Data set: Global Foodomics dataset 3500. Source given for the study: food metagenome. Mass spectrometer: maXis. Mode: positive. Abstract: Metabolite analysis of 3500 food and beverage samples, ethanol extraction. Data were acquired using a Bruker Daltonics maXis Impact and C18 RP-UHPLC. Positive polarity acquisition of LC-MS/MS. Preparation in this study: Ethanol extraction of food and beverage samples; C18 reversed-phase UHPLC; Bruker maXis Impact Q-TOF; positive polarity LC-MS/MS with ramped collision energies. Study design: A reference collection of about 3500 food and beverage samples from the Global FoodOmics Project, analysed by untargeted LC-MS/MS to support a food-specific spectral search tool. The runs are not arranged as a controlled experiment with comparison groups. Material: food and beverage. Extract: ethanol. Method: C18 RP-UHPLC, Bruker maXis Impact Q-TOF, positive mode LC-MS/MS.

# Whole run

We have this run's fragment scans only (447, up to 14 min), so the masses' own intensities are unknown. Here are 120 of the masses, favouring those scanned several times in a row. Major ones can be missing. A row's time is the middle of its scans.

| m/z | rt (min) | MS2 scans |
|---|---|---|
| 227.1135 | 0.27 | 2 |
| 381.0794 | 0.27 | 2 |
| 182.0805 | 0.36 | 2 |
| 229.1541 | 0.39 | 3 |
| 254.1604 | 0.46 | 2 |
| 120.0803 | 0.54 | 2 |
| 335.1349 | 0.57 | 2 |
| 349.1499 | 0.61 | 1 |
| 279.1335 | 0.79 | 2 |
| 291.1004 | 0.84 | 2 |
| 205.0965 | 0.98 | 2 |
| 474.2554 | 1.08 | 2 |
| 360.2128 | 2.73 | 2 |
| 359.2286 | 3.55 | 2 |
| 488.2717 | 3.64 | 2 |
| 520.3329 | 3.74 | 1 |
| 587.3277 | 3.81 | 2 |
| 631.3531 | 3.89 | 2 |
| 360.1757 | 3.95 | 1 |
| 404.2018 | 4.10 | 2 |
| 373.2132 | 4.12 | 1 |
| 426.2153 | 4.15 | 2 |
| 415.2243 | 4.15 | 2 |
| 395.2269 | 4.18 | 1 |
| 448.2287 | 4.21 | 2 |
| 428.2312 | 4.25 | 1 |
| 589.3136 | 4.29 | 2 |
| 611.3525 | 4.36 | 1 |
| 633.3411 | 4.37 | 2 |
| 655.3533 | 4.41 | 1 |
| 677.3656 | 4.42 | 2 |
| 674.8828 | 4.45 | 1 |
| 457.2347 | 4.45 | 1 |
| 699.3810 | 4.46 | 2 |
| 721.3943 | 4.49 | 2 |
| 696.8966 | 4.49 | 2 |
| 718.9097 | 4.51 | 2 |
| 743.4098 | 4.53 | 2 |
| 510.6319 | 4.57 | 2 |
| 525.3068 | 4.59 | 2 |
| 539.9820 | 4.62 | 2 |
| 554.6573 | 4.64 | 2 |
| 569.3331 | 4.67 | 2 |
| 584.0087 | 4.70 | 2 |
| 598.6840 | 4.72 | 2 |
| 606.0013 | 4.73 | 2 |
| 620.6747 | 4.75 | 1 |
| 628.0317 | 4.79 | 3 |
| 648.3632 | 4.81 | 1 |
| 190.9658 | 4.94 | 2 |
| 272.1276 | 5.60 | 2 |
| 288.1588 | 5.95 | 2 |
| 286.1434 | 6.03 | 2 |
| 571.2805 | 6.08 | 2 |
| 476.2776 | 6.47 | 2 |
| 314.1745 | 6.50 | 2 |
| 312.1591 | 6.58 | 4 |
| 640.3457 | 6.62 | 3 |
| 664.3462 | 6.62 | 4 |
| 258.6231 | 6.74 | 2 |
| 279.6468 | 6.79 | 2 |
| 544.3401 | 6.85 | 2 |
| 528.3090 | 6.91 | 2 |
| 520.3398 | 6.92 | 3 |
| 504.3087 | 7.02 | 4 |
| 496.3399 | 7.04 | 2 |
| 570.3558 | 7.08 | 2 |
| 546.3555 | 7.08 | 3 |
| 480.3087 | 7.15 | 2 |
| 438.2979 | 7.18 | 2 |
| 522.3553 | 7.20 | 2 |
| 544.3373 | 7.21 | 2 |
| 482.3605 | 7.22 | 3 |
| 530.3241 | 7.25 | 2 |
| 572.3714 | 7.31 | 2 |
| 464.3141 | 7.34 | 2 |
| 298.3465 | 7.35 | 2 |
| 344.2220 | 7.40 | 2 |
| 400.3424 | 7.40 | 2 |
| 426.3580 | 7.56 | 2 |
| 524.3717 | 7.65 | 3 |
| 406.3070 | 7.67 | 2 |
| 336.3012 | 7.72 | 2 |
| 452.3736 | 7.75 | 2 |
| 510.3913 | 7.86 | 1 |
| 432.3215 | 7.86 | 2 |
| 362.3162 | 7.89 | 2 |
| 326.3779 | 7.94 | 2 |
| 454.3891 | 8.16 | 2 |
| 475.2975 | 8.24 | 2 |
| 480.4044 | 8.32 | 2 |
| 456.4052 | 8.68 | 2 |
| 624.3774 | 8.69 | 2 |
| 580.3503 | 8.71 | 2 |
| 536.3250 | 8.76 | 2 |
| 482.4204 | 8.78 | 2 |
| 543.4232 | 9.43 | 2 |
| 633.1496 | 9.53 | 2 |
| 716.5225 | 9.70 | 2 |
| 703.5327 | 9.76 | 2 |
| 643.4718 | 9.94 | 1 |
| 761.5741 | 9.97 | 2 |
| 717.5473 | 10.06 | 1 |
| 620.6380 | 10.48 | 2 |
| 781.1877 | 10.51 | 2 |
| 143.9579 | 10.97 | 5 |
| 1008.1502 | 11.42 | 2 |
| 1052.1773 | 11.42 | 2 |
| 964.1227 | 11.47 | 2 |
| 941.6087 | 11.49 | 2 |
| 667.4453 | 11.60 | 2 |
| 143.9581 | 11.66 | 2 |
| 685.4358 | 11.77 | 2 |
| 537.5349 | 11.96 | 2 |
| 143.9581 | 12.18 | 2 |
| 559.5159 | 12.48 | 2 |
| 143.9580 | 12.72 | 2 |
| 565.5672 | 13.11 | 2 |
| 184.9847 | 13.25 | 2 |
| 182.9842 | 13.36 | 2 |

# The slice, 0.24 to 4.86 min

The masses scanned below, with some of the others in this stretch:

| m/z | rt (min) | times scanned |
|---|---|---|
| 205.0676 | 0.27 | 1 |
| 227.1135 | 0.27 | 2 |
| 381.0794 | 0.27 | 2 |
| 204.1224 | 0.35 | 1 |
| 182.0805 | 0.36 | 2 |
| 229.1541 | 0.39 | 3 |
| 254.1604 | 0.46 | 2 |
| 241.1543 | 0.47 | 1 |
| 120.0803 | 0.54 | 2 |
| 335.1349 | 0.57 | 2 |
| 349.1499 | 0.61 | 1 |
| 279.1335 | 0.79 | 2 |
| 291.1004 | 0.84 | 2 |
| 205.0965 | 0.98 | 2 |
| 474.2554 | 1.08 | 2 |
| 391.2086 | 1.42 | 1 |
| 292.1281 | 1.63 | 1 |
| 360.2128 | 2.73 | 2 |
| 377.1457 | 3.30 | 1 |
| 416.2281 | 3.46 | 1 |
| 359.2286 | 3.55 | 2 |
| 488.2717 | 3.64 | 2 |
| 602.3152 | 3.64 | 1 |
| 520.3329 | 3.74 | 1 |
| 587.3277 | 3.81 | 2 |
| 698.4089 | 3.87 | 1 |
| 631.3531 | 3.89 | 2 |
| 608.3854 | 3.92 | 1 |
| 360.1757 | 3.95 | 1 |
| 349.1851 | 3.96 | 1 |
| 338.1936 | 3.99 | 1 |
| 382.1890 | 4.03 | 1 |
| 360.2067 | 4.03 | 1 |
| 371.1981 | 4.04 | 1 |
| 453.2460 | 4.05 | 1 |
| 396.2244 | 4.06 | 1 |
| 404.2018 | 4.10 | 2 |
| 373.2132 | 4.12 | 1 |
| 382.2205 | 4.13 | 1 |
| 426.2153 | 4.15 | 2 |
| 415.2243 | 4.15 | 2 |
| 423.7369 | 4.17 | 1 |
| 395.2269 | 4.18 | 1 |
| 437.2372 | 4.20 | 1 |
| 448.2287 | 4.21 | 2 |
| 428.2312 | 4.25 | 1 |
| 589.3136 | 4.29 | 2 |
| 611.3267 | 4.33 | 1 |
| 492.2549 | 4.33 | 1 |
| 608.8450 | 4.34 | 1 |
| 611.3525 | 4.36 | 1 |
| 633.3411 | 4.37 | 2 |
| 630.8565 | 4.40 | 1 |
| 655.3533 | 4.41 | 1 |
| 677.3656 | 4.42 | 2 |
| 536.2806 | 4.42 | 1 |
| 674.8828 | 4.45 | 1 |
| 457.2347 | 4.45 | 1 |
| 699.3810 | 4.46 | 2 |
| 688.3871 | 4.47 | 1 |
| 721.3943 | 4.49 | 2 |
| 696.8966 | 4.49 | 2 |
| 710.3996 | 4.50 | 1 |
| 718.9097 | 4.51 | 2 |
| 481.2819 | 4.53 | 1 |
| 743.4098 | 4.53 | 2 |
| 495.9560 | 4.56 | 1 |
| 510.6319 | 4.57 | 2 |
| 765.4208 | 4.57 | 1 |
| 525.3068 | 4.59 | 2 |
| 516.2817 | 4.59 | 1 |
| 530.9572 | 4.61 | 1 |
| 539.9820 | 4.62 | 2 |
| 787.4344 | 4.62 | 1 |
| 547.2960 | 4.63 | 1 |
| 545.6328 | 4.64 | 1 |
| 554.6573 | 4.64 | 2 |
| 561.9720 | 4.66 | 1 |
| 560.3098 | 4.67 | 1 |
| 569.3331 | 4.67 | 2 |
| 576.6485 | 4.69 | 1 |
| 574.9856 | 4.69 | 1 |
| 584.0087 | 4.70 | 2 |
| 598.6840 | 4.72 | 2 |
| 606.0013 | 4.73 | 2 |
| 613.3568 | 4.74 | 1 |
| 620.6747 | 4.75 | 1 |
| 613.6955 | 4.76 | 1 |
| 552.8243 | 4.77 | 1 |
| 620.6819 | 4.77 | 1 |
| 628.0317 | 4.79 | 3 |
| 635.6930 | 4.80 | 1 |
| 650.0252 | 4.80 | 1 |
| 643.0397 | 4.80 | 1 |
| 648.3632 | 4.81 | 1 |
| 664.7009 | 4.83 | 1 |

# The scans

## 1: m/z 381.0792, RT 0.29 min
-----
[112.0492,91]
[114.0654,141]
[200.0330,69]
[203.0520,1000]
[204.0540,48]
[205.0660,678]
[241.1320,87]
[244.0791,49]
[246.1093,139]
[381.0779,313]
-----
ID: C15H18NaO10+; most likely C15H18O10 as [M+Na]+. No structure assigned. This scan alone may not settle the call.
Peak formulas, by exact mass: 203.0520 C6H12NaO6+ | 381.0779 precursor

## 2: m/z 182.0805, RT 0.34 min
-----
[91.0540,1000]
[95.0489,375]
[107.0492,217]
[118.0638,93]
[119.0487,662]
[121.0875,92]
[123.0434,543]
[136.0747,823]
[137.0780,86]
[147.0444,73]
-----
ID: [M+H]+, C9H11NO3, NC(Cc1ccc(O)cc1)C(=O)O, Tyrosine [level 2]. Compound class: Organic acids and derivatives > Carboxylic acids and derivatives.
Peak formulas, by exact mass: 91.0540 C7H7+ benzyl/tropylium | 95.0489 C6H7O+ from *c1ccc(O)cc1 | 107.0492 C7H7O+ hydroxybenzyl | 118.0638 C8H8N+ | 119.0487 C8H7O+ | 123.0434 C7H7O2+ | 136.0747 C8H10NO+ tyrosine immonium | 147.0444 C9H7O2+

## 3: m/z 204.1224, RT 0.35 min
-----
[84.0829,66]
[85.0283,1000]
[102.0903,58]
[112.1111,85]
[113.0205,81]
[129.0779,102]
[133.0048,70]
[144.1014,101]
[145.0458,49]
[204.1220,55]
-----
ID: Ion formula C9H18NO4+; adduct and structure open.
Peak formulas, by exact mass: 85.0283 C4H5O2+ | 102.0903 C5H12NO+ | 112.1111 C7H14N+ | 144.1014 C7H14NO2+ | 204.1220 precursor

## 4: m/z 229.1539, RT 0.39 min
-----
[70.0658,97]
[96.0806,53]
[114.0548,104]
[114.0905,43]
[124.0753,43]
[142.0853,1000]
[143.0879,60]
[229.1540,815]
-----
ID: Tentatively Tmap, CC(C(=O)N1CCCC1C(=O)[O-])[N+](C)(C)C (C11H21N2O3, [M]+).
Structure candidates, most likely first: Tmap, CC(C(=O)N1CCCC1C(=O)[O-])[N+](C)(C)C as [M]+, p=0.69 | C[N+](C)(C)CCC(=O)N1CCCC1C(=O)O as [M]+ (in silico), p=0.03 | something else, p=0.28
Peak formulas, by exact mass: 70.0658 C4H8N+ | 96.0806 C6H10N+ | 114.0548 C5H8NO2+ | 114.0905 C6H12NO+ | 124.0753 C7H10NO+ | 142.0853 C7H12NO2+ | 229.1540 precursor

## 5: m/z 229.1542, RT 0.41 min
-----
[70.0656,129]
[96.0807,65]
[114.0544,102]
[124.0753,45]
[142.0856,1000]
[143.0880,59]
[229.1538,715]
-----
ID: Tentatively Tmap, CC(C(=O)N1CCCC1C(=O)[O-])[N+](C)(C)C (C11H21N2O3, [M]+).
Structure candidates, most likely first: Tmap, CC(C(=O)N1CCCC1C(=O)[O-])[N+](C)(C)C as [M]+, p=0.69 | C[N+](C)(C)CCC(=O)N1CCCC1C(=O)O as [M]+ (in silico), p=0.03 | something else, p=0.28
Peak formulas, by exact mass: 70.0656 C4H8N+ | 96.0807 C6H10N+ | 114.0544 C5H8NO2+ | 124.0753 C7H10NO+ | 142.0856 C7H12NO2+ | 229.1538 precursor

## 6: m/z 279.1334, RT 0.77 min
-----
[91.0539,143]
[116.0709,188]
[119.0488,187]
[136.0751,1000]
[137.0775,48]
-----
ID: [M+H]+ of C14H18N2O4: tyrosyl-proline, NC(Cc1ccc(O)cc1)C(=O)N1CCCC1C(=O)O, or an isomer much like it. Class: Carboxylic acids and derivatives.
Peak formulas, by exact mass: 91.0539 C7H7+ | 116.0709 C5H10NO2+ | 119.0488 C8H7O+ | 136.0751 C8H10NO+

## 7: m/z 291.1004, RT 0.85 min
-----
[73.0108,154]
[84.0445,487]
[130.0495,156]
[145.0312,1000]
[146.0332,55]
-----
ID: Neutral formula C11H18N2O5S ([M+H]+); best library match Glutamyl-S-allylcysteine, SMILES C=CCSCC(NC(=O)CCC(N)C(=O)O)C(=O)O.
Peak formulas, by exact mass: 73.0108 C3H5S+ | 84.0445 C4H6NO+ | 130.0495 C5H8NO3+ from *C(=O)CCC(N)C(=O)O | 145.0312 C6H9O2S+ from *C(CSCC=C)C(=O)O

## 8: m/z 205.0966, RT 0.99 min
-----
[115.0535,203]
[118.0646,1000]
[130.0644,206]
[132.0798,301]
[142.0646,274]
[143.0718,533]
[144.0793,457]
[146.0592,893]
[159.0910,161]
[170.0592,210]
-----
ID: C11H12N2O2, seen as [M+H]+. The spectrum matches Tryptophan, NC(Cc1c[nH]c2ccccc12)C(=O)O (MSI level 2).
Peak formulas, by exact mass: 115.0535 C9H7+ | 118.0646 C8H8N+ from *c1c[nH]c2ccccc12 | 130.0644 C9H8N+ indolylmethyl (quinolinium) | 132.0798 C9H10N+ from *Cc1c[nH]c2ccccc12 | 142.0646 C10H8N+ | 143.0718 C10H9N+• | 144.0793 C10H10N+ | 146.0592 C9H8NO+ | 159.0910 C10H11N2+ tryptophan immonium | 170.0592 C11H8NO+

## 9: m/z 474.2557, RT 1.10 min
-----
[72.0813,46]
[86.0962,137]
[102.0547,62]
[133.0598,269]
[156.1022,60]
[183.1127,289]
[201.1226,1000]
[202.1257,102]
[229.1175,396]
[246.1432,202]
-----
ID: Ion formula C20H36N5O8+; adduct and structure open.
Peak formulas, by exact mass: 72.0813 C4H10N+ | 86.0962 C5H12N+ | 102.0547 C4H8NO2+ | 133.0598 C4H9N2O3+ | 156.1022 C8H14NO2+ | 183.1127 C9H15N2O2+ | 201.1226 C9H17N2O3+ | 229.1175 C10H17N2O4+ | 246.1432 C10H20N3O4+

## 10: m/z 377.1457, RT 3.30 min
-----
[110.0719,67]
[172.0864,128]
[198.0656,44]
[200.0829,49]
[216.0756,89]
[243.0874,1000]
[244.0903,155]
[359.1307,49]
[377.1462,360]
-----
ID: Tentative: Riboflavin (C17H20N4O6, [M+H]+), Cc1cc2nc3c(=O)[nH]c(=O)nc-3n(CC(O)C(O)C(O)CO)c2cc1C, or a close isomer. Belongs to Pteridines and derivatives.
Peak formulas, by exact mass: 172.0864 C10H10N3+ | 198.0656 C11H8N3O+ | 243.0874 C12H11N4O2+ | 377.1462 precursor

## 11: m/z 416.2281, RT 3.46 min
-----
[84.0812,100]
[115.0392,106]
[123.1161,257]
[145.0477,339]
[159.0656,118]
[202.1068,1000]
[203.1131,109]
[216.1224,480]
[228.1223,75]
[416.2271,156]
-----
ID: C20H34NO8+; most likely C20H33NO8 as [M+H]+. No structure assigned.
Peak formulas, by exact mass: 84.0812 C5H10N+ | 115.0392 C5H7O3+ | 123.1161 C9H15+ | 159.0656 C7H11O4+ | 202.1068 C9H16NO4+ | 216.1224 C10H18NO4+ | 228.1223 C11H18NO4+ | 416.2271 precursor

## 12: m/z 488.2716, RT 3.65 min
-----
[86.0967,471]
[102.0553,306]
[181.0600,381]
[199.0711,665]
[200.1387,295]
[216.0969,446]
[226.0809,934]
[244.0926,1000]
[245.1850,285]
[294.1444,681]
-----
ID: C21H38N5O8+; most likely C21H37N5O8 as [M+H]+. No structure assigned. Class: Polypeptides.
Structure candidates for C21H37N5O8 [M+H]+, most likely first: CC(C)CC(NC(=O)C(CC(C)C)NC(=O)C(CC(N)=O)NC(=O)C(N)CCC(=O)O)C(=O)O (in silico), p=0.06 | CCC(C)C(NC(=O)C(CC(N)=O)NC(=O)C(N)CCC(=O)O)C(=O)NC(CC(C)C)C(=O)O (in silico), p=0.05 | CCC(C)C(NC(=O)C(CC(C)C)NC(=O)C(CC(N)=O)NC(=O)C(N)CCC(=O)O)C(=O)O (in silico), p=0.03 | something else, p=0.86
Peak formulas, by exact mass: 86.0967 C5H12N+ | 102.0553 C4H8NO2+ | 181.0600 C8H9N2O3+ | 199.0711 C8H11N2O4+ | 200.1387 C9H18N3O2+ | 216.0969 C8H14N3O4+ | 226.0809 C9H12N3O4+ | 244.0926 C9H14N3O5+ | 245.1850 C12H25N2O3+ | 294.1444 C14H20N3O4+

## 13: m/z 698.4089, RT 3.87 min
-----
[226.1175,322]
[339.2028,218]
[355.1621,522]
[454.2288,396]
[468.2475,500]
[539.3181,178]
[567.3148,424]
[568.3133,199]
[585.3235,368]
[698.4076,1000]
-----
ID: C32H56N7O10+; most likely C32H55N7O10 as [M+H]+. No structure assigned. Class: Carboxylic acids and derivatives.
Peak formulas, by exact mass: 226.1175 C10H16N3O3+ | 454.2288 C20H32N5O7+ | 568.3133 C30H42N5O6+ | 698.4076 precursor

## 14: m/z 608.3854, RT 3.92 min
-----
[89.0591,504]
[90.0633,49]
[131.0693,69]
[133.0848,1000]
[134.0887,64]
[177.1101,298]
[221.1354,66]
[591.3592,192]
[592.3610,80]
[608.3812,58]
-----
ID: HO-PEG13-OH, OCCOCCOCCOCCOCCOCCOCCOCCOCCOCCOCCOCCOCCO; C26H54O14, [M+NH4]+. No standard was run. Class: Organooxygen compounds.
Structure candidates for C26H54O14 [M+NH4]+, most likely first: HO-PEG13-OH, OCCOCCOCCOCCOCCOCCOCCOCCOCCOCCOCCOCCOCCO, p=0.95 | something else, p=0.05
Peak formulas, by exact mass: 89.0591 C4H9O2+ from *CCOCCO | 131.0693 C6H11O3+ | 133.0848 C6H13O3+ from *CCOCCOCCO | 608.3812 precursor

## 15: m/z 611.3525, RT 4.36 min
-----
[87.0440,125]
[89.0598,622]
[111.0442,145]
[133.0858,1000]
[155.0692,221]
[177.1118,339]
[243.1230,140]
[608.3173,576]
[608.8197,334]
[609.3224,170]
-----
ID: Small ions: 133.0858 C6H13O3+, 111.0442 C6H7O2+, 89.0598 C4H9O2+, 87.0440 C4H7O2+.

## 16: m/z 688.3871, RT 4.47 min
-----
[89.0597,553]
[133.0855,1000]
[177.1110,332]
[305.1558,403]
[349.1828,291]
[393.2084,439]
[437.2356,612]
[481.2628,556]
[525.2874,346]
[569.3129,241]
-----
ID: Small ions: 133.0855 C6H13O3+, 89.0597 C4H9O2+.

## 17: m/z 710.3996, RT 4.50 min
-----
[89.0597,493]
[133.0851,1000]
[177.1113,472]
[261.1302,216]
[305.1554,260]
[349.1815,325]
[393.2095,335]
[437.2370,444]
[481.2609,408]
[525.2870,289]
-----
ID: Small ions: 89.0597 C4H9O2+.

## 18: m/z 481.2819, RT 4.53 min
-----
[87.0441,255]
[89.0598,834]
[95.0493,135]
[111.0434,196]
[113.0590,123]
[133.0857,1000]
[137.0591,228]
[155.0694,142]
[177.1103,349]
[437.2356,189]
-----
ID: Small ions: 155.0694 C8H11O3+, 133.0857 C6H13O3+, 113.0590 C6H9O2+, 111.0434 C6H7O2+, 95.0493 C6H7O+, 89.0598 C4H9O2+, 87.0441 C4H7O2+.

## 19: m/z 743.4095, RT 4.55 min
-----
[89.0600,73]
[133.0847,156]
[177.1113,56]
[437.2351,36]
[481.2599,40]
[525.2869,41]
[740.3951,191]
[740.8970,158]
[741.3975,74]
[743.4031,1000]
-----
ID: Small ions: 89.0600 C4H9O2+.

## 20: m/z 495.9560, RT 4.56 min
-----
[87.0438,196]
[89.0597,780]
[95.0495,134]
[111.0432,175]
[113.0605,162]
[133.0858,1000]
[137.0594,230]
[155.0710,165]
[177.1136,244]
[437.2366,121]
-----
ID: Small ions: 133.0858 C6H13O3+, 89.0597 C4H9O2+, 87.0438 C4H7O2+.

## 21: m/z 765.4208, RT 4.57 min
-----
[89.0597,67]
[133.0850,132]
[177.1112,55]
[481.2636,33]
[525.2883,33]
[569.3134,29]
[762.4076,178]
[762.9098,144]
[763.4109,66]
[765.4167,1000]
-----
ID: Small ions: 89.0597 C4H9O2+.

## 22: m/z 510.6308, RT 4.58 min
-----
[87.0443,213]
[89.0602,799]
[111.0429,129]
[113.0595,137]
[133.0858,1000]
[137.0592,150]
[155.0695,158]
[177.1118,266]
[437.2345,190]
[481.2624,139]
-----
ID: Small ions: 155.0695 C8H11O3+, 133.0858 C6H13O3+, 113.0595 C6H9O2+, 87.0443 C4H7O2+.

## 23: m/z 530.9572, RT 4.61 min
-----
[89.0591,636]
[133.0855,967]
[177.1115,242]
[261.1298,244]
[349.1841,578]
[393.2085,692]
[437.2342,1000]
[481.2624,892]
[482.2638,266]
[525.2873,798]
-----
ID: Small ions: 133.0855 C6H13O3+, 89.0591 C4H9O2+.

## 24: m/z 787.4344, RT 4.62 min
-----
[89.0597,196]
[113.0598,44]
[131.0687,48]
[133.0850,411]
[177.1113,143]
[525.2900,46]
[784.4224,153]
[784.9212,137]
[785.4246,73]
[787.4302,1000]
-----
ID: Small ions: 113.0598 C6H9O2+, 89.0597 C4H9O2+.

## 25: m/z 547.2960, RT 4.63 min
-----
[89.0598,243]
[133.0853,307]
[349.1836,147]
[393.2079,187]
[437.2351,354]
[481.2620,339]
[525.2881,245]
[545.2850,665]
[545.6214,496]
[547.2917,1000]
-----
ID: Small ions: 133.0853 C6H13O3+, 89.0598 C4H9O2+.

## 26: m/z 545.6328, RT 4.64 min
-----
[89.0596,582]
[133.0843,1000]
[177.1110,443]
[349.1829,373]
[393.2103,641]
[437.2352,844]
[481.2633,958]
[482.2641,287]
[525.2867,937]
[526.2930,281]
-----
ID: Small ions: 89.0596 C4H9O2+.

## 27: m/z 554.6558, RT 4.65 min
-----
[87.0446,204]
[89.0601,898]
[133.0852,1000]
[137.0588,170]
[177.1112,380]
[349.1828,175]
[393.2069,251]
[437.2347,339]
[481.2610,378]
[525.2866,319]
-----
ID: Small ions: 133.0852 C6H13O3+, 89.0601 C4H9O2+.

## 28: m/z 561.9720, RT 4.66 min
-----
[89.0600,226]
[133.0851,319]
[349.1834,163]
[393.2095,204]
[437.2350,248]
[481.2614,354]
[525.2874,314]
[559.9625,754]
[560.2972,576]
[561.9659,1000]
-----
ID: Small ions: 89.0600 C4H9O2+.

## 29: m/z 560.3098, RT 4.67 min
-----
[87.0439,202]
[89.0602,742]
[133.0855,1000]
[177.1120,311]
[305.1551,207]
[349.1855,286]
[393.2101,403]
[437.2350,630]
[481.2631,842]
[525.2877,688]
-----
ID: Small ions: 133.0855 C6H13O3+, 87.0439 C4H7O2+.

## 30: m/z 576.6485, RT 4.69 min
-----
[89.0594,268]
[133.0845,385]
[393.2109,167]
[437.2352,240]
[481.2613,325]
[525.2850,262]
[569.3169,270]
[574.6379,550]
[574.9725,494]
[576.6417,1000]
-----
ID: Small ions: 89.0594 C4H9O2+.

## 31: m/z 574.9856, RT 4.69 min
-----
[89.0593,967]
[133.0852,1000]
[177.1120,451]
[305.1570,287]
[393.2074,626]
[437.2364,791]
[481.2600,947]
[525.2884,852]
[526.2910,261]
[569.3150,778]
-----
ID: Small ions: 133.0852 C6H13O3+, 89.0593 C4H9O2+.

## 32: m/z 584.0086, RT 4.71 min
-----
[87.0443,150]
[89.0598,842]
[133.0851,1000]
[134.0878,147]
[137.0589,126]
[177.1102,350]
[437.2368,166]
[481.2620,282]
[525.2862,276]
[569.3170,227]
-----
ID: Small ions: 89.0598 C4H9O2+, 87.0443 C4H7O2+.

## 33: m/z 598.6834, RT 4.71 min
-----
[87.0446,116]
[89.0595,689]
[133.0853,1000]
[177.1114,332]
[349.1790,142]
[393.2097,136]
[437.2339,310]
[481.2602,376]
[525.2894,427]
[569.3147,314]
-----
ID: Small ions: 133.0853 C6H13O3+, 89.0595 C4H9O2+.

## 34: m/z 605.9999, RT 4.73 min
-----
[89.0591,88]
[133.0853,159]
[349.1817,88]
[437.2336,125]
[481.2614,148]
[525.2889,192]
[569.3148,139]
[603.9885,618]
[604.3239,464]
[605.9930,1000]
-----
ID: Small ions: 133.0853 C6H13O3+, 89.0591 C4H9O2+.

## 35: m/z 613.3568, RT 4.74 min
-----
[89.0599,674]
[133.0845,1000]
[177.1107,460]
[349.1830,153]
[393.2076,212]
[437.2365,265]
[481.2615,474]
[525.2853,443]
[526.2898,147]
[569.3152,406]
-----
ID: Small ions: 89.0599 C4H9O2+.

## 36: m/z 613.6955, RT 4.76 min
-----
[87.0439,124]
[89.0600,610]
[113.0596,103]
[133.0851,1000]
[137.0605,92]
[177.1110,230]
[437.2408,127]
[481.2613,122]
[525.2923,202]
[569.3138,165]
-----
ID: Small ions: 113.0596 C6H9O2+, 89.0600 C4H9O2+, 87.0439 C4H7O2+.

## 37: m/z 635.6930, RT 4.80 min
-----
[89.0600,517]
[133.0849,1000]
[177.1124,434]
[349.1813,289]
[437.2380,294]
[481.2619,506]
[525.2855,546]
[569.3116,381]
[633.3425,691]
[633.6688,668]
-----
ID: Small ions: 89.0600 C4H9O2+.

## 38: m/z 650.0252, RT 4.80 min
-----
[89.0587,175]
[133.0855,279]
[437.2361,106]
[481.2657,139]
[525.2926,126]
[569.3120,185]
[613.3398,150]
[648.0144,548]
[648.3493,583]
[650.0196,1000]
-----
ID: Small ions: 133.0855 C6H13O3+.

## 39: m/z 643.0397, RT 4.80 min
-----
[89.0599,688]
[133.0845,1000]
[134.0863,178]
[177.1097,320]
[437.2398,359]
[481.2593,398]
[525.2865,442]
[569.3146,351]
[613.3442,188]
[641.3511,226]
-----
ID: Small ions: 89.0599 C4H9O2+.

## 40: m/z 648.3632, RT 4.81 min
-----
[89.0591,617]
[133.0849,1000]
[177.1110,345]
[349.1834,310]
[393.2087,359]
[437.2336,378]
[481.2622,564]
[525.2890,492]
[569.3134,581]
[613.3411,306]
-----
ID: Small ions: 89.0591 C4H9O2+.

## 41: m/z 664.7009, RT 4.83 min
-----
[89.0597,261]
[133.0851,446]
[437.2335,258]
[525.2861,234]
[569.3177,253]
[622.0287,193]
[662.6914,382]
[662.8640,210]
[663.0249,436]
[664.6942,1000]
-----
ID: Small ions: 133.0851 C6H13O3+, 89.0597 C4H9O2+.

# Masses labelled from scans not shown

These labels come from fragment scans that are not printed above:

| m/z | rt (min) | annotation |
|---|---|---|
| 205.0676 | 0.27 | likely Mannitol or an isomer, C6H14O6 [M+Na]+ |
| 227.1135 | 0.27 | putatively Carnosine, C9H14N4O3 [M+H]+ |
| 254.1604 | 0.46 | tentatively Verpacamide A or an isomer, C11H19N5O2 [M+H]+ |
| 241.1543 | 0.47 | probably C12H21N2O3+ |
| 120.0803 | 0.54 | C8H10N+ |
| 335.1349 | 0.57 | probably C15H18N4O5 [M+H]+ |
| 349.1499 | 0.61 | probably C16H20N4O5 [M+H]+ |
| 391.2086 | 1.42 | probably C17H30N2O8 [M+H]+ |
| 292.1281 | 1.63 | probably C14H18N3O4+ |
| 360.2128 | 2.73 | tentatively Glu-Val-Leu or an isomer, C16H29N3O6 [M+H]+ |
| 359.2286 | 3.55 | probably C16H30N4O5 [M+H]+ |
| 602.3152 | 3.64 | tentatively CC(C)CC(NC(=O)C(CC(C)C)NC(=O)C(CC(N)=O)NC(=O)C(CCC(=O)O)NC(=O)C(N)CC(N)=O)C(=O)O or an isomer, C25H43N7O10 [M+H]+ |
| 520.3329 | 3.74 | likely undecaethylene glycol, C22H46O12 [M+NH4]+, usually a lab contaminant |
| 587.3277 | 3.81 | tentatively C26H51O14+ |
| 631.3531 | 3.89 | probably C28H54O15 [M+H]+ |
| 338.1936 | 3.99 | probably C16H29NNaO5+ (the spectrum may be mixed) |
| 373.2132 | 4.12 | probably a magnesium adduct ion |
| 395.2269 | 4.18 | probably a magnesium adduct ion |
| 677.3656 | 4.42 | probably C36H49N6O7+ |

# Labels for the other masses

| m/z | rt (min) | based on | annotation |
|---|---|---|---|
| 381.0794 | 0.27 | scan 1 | probably C15H18O10 [M+Na]+ |
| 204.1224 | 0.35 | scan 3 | C9H18NO4+ |
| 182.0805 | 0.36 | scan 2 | putatively Tyrosine, C9H11NO3 [M+H]+ |
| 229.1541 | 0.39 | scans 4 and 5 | tentatively Tmap, C11H21N2O3 [M]+ |
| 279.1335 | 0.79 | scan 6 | tyrosyl-proline or an isomer, C14H18N2O4 [M+H]+ |
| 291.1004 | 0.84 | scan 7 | putatively Glutamyl-S-allylcysteine, C11H18N2O5S [M+H]+ |
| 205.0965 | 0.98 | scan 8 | putatively Tryptophan, C11H12N2O2 [M+H]+ |
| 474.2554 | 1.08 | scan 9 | C20H36N5O8+ |
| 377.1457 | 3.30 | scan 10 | tentatively Riboflavin or an isomer, C17H20N4O6 [M+H]+ |
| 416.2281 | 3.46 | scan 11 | probably C20H33NO8 [M+H]+ |
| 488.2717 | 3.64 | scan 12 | probably C21H37N5O8 [M+H]+ |
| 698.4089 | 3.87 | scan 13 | probably C32H55N7O10 [M+H]+ |
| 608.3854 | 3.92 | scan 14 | HO-PEG13-OH, C26H54O14 [M+NH4]+, usually a lab contaminant |
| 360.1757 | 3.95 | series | likely a PEG-type polymer or detergent, one of a series with steps of C2H4O |
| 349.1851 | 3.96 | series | likely a PEG-type polymer or detergent, one of a series with steps of C2H4O |
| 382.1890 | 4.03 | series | likely a PEG-type polymer or detergent, one of a series with steps of C2H4O |
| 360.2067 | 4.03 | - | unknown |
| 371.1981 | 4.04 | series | likely a PEG-type polymer or detergent, one of a series with steps of C2H4O |
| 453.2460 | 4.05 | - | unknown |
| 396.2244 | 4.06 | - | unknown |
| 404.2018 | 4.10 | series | likely a PEG-type polymer or detergent, one of a series with steps of C2H4O |
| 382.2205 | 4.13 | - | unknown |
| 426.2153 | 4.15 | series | likely a PEG-type polymer or detergent, one of a series with steps of C2H4O |
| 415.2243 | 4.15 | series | likely a PEG-type polymer or detergent, one of a series with steps of C2H4O |
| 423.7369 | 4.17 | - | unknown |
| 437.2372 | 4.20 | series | likely a PEG-type polymer or detergent, one of a series with steps of C2H4O |
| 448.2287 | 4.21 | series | likely a PEG-type polymer or detergent, one of a series with steps of C2H4O |
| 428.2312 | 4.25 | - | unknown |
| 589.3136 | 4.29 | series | likely a PEG-type polymer or detergent, one of a series with steps of C2H4O |
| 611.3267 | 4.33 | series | likely a PEG-type polymer or detergent, one of a series with steps of C2H4O |
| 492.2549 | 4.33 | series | likely a PEG-type polymer or detergent, one of a series with steps of C2H4O |
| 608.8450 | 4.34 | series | likely a PEG-type polymer or detergent, one of a series with steps of C2H4O |
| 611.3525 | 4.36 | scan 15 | unknown |
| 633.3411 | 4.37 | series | likely a PEG-type polymer or detergent, one of a series with steps of C2H4O |
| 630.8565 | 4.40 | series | likely a PEG-type polymer or detergent, one of a series with steps of C2H4O |
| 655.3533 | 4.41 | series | likely a PEG-type polymer or detergent, one of a series with steps of C2H4O |
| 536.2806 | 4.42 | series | likely a PEG-type polymer or detergent, one of a series with steps of C2H4O |
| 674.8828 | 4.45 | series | likely a PEG-type polymer or detergent, one of a series with steps of C2H4O |
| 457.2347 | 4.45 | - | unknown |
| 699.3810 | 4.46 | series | likely a PEG-type polymer or detergent, one of a series with steps of C2H4O |
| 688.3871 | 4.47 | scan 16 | unknown |
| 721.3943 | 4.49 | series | likely a PEG-type polymer or detergent, one of a series with steps of C2H4O |
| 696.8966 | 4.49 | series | likely a PEG-type polymer or detergent, one of a series with steps of C2H4O |
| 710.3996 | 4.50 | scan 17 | unknown |
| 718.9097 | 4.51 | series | likely a PEG-type polymer or detergent, one of a series with steps of C2H4O |
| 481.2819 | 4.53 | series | likely a PEG-type polymer or detergent, one of a series with steps of C2H4O |
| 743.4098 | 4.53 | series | likely a PEG-type polymer or detergent, one of a series with steps of C2H4O |
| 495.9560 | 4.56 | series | likely a PEG-type polymer or detergent, one of a series with steps of C2H4O |
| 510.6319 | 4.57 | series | likely a PEG-type polymer or detergent, one of a series with steps of C2H4O |
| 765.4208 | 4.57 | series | likely a PEG-type polymer or detergent, one of a series with steps of C2H4O |
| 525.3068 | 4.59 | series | likely a PEG-type polymer or detergent, one of a series with steps of C2H4O |
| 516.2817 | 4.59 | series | likely a PEG-type polymer or detergent, one of a series with steps of C2H4O |
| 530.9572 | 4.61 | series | likely a PEG-type polymer or detergent, one of a series with steps of C2H4O |
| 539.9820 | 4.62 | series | likely a PEG-type polymer or detergent, one of a series with steps of C2H4O |
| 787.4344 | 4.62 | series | likely a PEG-type polymer or detergent, one of a series with steps of C2H4O |
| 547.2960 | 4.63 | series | likely a PEG-type polymer or detergent, one of a series with steps of C2H4O |
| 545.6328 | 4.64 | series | likely a PEG-type polymer or detergent, one of a series with steps of C2H4O |
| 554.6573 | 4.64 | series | likely a PEG-type polymer or detergent, one of a series with steps of C2H4O |
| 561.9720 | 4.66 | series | likely a PEG-type polymer or detergent, one of a series with steps of C2H4O |
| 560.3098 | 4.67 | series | likely a PEG-type polymer or detergent, one of a series with steps of C2H4O |
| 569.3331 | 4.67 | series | likely a PEG-type polymer or detergent, one of a series with steps of C2H4O |
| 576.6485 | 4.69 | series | likely a PEG-type polymer or detergent, one of a series with steps of C2H4O |
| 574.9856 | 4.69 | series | likely a PEG-type polymer or detergent, one of a series with steps of C2H4O |
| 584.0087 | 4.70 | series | likely a PEG-type polymer or detergent, one of a series with steps of C2H4O |
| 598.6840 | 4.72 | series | likely a PEG-type polymer or detergent, one of a series with steps of C2H4O |
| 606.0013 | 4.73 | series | likely a PEG-type polymer or detergent, one of a series with steps of C2H4O |
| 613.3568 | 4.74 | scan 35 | unknown |
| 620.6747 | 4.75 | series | likely a PEG-type polymer or detergent, one of a series with steps of C2H4O |
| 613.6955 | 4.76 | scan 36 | unknown |
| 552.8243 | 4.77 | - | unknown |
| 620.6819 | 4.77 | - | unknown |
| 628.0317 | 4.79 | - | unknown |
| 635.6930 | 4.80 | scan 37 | unknown |
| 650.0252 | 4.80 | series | likely a PEG-type polymer or detergent, one of a series with steps of C2H4O |
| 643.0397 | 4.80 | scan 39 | unknown |
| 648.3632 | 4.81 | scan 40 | unknown |
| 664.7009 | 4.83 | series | likely a PEG-type polymer or detergent, one of a series with steps of C2H4O |